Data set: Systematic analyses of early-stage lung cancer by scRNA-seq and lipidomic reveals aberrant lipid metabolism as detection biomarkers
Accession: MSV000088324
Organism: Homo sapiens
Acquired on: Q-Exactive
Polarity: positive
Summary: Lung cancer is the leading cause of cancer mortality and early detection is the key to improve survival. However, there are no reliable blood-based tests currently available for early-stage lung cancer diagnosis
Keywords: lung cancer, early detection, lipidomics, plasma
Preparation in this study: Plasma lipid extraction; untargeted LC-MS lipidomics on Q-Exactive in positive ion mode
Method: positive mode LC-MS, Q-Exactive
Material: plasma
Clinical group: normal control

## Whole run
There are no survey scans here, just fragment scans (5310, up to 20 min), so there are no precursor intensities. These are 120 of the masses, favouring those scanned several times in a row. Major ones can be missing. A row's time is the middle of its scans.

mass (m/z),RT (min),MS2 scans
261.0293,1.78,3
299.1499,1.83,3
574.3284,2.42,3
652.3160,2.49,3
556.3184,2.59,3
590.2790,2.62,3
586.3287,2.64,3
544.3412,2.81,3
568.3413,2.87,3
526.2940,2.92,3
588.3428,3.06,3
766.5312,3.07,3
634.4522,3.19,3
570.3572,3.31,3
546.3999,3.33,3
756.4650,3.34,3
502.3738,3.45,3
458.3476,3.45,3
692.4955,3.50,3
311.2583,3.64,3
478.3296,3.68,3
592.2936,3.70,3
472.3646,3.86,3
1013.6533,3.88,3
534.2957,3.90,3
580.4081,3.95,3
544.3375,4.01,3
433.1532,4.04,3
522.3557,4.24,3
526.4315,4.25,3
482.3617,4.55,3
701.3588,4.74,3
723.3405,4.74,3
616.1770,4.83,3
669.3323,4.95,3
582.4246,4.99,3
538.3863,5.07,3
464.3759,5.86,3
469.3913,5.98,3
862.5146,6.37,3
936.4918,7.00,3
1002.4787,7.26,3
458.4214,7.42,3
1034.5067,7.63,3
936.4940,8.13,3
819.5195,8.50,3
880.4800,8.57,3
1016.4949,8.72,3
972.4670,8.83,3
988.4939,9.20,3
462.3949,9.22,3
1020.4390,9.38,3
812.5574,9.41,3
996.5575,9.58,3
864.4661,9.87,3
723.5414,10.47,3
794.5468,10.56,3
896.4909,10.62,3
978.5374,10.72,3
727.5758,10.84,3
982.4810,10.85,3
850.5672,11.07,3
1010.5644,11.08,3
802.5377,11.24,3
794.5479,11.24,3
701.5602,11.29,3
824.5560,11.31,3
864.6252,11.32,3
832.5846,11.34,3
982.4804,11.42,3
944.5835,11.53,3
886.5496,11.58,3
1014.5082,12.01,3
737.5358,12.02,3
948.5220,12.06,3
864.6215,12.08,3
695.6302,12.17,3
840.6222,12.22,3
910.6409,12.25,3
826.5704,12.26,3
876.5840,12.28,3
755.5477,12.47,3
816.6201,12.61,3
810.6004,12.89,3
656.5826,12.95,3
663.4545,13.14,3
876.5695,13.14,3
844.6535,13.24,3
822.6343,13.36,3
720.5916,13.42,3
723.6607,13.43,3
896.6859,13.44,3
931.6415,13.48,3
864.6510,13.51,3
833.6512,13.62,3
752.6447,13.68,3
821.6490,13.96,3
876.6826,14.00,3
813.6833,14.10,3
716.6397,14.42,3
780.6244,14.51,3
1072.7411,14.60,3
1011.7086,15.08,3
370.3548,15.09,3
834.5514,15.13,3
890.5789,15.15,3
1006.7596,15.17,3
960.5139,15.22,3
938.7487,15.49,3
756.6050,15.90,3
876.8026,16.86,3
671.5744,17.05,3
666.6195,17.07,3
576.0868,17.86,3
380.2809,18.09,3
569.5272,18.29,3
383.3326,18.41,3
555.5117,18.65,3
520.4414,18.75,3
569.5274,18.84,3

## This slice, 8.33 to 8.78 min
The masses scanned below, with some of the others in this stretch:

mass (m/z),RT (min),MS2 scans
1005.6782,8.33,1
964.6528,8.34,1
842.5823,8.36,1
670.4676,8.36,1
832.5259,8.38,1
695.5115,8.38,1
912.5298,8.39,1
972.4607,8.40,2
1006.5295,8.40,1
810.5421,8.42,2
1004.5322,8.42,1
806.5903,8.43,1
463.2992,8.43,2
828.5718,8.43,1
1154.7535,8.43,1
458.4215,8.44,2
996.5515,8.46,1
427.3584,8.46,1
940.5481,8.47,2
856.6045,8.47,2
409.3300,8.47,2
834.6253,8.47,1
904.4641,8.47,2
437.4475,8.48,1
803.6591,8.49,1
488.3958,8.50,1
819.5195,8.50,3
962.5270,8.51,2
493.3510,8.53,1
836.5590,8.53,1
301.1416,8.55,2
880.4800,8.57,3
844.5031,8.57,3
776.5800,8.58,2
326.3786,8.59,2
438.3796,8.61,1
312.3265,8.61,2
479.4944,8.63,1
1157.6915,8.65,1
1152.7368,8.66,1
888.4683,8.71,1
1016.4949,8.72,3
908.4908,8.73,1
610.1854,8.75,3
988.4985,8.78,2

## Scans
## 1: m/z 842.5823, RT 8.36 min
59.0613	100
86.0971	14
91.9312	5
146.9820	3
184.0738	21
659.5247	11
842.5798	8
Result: Low-mass fragments fit 86.0971 C5H12N+, 59.0613 C2H7N2+. No confident formula. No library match.

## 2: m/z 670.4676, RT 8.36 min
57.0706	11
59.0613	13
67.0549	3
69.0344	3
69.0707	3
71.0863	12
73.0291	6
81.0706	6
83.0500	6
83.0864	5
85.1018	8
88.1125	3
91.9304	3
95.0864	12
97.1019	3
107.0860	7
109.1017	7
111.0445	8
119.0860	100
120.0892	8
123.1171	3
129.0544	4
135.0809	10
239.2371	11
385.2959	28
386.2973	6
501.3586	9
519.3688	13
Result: Ion C40H64NO7+, likely [M+NH4]+ of C40H60O7; structure open. Confidence 0.80.
Annotated peaks:
57.0706 C4H9+
71.0863 C5H11+
73.0291 C3H5O2+
81.0706 C6H9+
83.0500 C5H7O+
83.0864 C6H11+
85.1018 C6H13+
95.0864 C7H11+
107.0860 C8H11+
109.1017 C8H13+
111.0445 C6H7O2+
119.0860 C9H11+
135.0809 C9H11O+
239.2371 C16H31O+
385.2959 C22H41O5+
501.3586 C31H49O5+
519.3688 C31H51O6+

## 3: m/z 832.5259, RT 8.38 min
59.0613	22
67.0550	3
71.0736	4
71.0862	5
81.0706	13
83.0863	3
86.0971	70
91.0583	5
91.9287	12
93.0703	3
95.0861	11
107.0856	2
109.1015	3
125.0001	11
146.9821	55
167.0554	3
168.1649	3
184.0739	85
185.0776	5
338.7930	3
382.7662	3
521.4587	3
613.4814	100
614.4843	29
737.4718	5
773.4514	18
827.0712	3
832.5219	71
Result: Low-mass fragments fit 95.0861 C7H11+, 86.0971 C5H12N+, 81.0706 C6H9+, 71.0862 C5H11+, 59.0613 C2H7N2+. No confident formula. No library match.

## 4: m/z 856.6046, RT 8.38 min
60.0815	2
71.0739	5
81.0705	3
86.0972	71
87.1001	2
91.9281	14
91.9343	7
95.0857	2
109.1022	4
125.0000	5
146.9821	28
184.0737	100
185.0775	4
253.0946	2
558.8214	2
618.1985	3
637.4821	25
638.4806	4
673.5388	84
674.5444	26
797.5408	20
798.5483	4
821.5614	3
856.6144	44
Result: Best ion formula, uncertain: C45H88NNaO10P+. Confidence 0.82. Likely class: Glycerophospholipids. This ion alone may not settle the call.
Annotated peaks:
86.0972 C5H12N+
109.1022 C8H13+
146.9821 C2H5NaO4P+
637.4821 C34H70O8P+
638.4806 C33H69NO8P+
856.6144 precursor

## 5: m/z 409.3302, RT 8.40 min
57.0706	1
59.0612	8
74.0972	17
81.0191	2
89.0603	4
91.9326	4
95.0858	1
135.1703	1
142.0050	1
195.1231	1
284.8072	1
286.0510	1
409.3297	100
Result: Low-mass fragments fit 95.0858 C7H11+, 89.0603 C4H9O2+, 74.0972 C4H12N+, 59.0612 C2H7N2+, 57.0706 C4H9+. Often a marker: 89.0603 (polyethylene glycol unit); isomers are possible. No confident formula. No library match.

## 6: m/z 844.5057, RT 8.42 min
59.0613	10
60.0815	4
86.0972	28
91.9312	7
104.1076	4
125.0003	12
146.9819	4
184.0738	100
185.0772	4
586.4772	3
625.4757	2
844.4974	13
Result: Low-mass fragments fit 86.0972 C5H12N+, 59.0613 C2H7N2+. No confident formula. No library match.

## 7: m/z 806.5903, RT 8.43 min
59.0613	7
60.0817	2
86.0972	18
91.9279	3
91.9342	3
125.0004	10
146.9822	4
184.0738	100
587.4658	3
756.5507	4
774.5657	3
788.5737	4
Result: A weak lead: PC 35:1;O2, C43H84NO10P, [M+H]+. Confidence 0.57.
Annotated peaks:
86.0972 C5H12N+
125.0004 C2H6O4P+

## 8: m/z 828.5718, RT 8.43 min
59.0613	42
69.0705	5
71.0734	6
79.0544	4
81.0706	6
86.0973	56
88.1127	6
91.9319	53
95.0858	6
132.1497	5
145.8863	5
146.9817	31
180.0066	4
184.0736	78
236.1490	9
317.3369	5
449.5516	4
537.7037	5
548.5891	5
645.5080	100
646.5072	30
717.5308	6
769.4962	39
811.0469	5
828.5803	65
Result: Comes out with scan 7, and together they fit one molecule, C43H84NO10P, as [M+H]+ there and [M+Na]+ here. A weak lead: PC 35:1;O2, C43H84NO10P, [M+Na]+. Confidence 0.57.
Annotated peaks:
69.0705 C5H9+
81.0706 C6H9+
86.0973 C5H12N+
88.1127 C5H14N+
95.0858 C7H11+
146.9817 C2H5NaO4P+
236.1490 C10H22NO5+
646.5072 C37H69NNaO6+
828.5803 precursor

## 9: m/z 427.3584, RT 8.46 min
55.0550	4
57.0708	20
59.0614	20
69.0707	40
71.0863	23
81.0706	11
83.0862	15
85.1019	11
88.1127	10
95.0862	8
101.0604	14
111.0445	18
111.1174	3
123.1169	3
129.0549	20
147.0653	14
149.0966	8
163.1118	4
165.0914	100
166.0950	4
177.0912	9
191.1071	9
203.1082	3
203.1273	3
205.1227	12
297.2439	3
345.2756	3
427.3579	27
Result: Ion C29H47O2+, likely [M+H]+ of C29H46O2; structure open. Confidence 0.79. Likely class: Prenol lipids. A better scan would help confirm this.
Annotated peaks:
55.0550 C4H7+
57.0708 C4H9+
69.0707 C5H9+
71.0863 C5H11+
81.0706 C6H9+
83.0862 C6H11+
85.1019 C6H13+
95.0862 C7H11+
101.0604 C5H9O2+
111.0445 C6H7O2+
149.0966 C10H13O+
165.0914 C10H13O2+
177.0912 C11H13O2+
191.1071 C12H15O2+
205.1227 C13H17O2+
427.3579 precursor
Ranked candidates for C29H46O2 [M+H]+:
CC(C)=CCCC(C)=CCCC(C)CCCC1(C)CCc2c(C)c(O)c(C)c(C)c2O1, p=0.44
something else, p=0.56

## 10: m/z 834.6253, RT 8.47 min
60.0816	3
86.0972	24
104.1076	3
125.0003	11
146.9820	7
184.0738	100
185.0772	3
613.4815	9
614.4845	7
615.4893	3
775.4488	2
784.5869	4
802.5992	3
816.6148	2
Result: Ion C45H89NO10P+, likely [M+H]+ of C45H88NO10P; structure open. Confidence 0.79. Likely class: Glycerophospholipids.
Annotated peaks:
86.0972 C5H12N+
125.0003 C2H6O4P+
613.4815 C32H70O8P+

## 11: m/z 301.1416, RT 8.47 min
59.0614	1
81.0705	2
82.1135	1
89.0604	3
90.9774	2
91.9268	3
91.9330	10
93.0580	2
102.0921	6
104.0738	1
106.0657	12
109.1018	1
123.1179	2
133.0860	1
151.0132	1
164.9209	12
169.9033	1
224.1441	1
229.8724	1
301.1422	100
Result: Low-mass fragments fit 123.1179 C9H15+, 109.1018 C8H13+, 106.0657 C7H8N+, 89.0604 C4H9O2+, 81.0705 C6H9+, 59.0614 C2H7N2+. Often a marker: 89.0604 (polyethylene glycol unit); isomers are possible. No confident formula. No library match.

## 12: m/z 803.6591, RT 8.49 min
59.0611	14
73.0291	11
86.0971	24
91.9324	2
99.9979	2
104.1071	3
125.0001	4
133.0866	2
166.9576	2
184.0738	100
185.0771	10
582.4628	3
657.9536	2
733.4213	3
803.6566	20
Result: Low-mass fragments fit 86.0971 C5H12N+, 73.0291 C3H5O2+, 59.0611 C2H7N2+. No confident formula. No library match.

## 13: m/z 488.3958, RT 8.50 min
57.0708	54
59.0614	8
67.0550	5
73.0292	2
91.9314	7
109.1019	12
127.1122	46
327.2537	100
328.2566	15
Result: Best ion formula, uncertain: C27H54NO6+.
Annotated peaks:
57.0708 C4H9+
67.0550 C5H7+
109.1019 C8H13+
127.1122 C8H15O+
327.2537 C19H35O4+

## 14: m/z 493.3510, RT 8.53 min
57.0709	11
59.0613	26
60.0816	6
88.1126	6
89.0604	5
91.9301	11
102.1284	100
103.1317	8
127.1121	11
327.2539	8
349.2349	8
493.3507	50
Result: The ion is C27H50NaO6+. Much of the strong signal is not assigned to this ion.

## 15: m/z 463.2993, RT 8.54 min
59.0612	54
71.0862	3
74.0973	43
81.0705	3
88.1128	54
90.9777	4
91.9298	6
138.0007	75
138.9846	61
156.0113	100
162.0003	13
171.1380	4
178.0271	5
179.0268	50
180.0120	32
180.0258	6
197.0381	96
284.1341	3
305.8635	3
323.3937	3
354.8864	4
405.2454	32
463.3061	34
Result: Low-mass fragments fit 88.1128 C5H14N+, 74.0973 C4H12N+, 59.0612 C2H7N2+. No confident formula. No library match.

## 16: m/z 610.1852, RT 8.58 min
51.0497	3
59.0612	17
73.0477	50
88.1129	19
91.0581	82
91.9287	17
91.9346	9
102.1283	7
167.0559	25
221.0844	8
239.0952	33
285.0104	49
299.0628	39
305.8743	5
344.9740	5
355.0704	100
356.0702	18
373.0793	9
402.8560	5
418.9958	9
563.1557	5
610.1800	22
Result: Reads as siloxane background ion. Confidence 0.95.

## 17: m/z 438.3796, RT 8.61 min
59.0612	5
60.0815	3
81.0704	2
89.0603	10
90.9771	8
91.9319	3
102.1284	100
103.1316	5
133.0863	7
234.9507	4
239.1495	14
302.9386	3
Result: Best ion formula, uncertain: C23H52NO6+. Confidence 0.76. Likely class: Organooxygen compounds.
Annotated peaks:
239.1495 C10H23O6+

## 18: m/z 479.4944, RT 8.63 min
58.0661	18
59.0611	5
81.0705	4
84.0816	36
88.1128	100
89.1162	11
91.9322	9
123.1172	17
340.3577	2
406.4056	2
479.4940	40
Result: Best ion formula, uncertain: C31H63N2O+. Confidence 0.80.
Annotated peaks:
58.0661 C3H8N+
59.0611 C2H7N2+
81.0705 C6H9+
84.0816 C5H10N+
88.1128 C5H14N+
123.1172 C9H15+
479.4940 precursor

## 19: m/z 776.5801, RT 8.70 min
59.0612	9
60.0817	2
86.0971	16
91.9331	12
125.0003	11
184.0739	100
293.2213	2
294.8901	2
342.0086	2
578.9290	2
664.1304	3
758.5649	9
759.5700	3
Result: Ion C42H83NO9P+, likely [M+H]+ of C42H82NO9P; structure open. Confidence 0.83. Likely class: Glycerophospholipids.
Annotated peaks:
86.0971 C5H12N+
125.0003 C2H6O4P+

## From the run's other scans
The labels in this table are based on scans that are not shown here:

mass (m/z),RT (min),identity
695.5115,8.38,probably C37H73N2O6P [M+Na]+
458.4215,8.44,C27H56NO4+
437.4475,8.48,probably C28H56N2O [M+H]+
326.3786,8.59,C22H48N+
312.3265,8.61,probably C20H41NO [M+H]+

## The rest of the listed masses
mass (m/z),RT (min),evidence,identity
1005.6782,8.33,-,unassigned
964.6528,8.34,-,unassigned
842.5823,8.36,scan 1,unassigned
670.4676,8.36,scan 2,probably C40H60O7 [M+NH4]+
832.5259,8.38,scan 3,unassigned
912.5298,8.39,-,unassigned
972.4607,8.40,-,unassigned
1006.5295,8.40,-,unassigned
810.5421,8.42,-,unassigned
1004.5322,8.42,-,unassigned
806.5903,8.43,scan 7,"tentatively PC 35:1;O2, C43H84NO10P [M+H]+"
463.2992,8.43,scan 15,unassigned
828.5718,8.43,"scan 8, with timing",probably [M+Na]+ of the molecule that gives 806.5903 (tentatively PC 35:1;O2)
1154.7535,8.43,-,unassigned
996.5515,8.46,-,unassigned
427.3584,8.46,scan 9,probably C29H46O2 [M+H]+
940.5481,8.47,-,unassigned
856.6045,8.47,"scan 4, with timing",probably [M+Na]+ of the molecule that gives 834.6253 (C45H88NO10P)
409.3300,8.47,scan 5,unassigned
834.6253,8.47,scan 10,probably C45H88NO10P [M+H]+
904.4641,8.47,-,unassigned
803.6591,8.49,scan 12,unassigned
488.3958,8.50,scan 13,tentatively C27H54NO6+
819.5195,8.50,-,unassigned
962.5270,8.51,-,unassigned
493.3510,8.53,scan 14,probably C27H50NaO6+ (the spectrum may be mixed)
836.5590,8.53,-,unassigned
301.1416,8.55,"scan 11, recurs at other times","unassigned (perhaps background, or a peak's tail)"
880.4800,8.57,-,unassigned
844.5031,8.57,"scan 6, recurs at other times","unassigned (perhaps background, or a peak's tail)"
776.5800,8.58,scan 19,probably C42H82NO9P [M+H]+
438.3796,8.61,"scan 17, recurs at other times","tentatively C23H52NO6+ (perhaps background, or a peak's tail)"
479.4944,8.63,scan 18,tentatively C31H63N2O+
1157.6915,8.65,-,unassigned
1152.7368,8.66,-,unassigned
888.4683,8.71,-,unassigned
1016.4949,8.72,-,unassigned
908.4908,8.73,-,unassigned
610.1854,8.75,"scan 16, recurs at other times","probably a siloxane background ion (perhaps background, or a peak's tail)"
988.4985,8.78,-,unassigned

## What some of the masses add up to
- At 8.43 min, 2 masses probably come from one molecule, tentatively PC 35:1;O2 (C43H84NO10P): 806.5903 [M+H]+ and 828.5718 [M+Na]+.
- At 8.47 min, 2 masses probably come from one molecule, C45H88NO10P: 834.6253 [M+H]+ and 856.6045 [M+Na]+.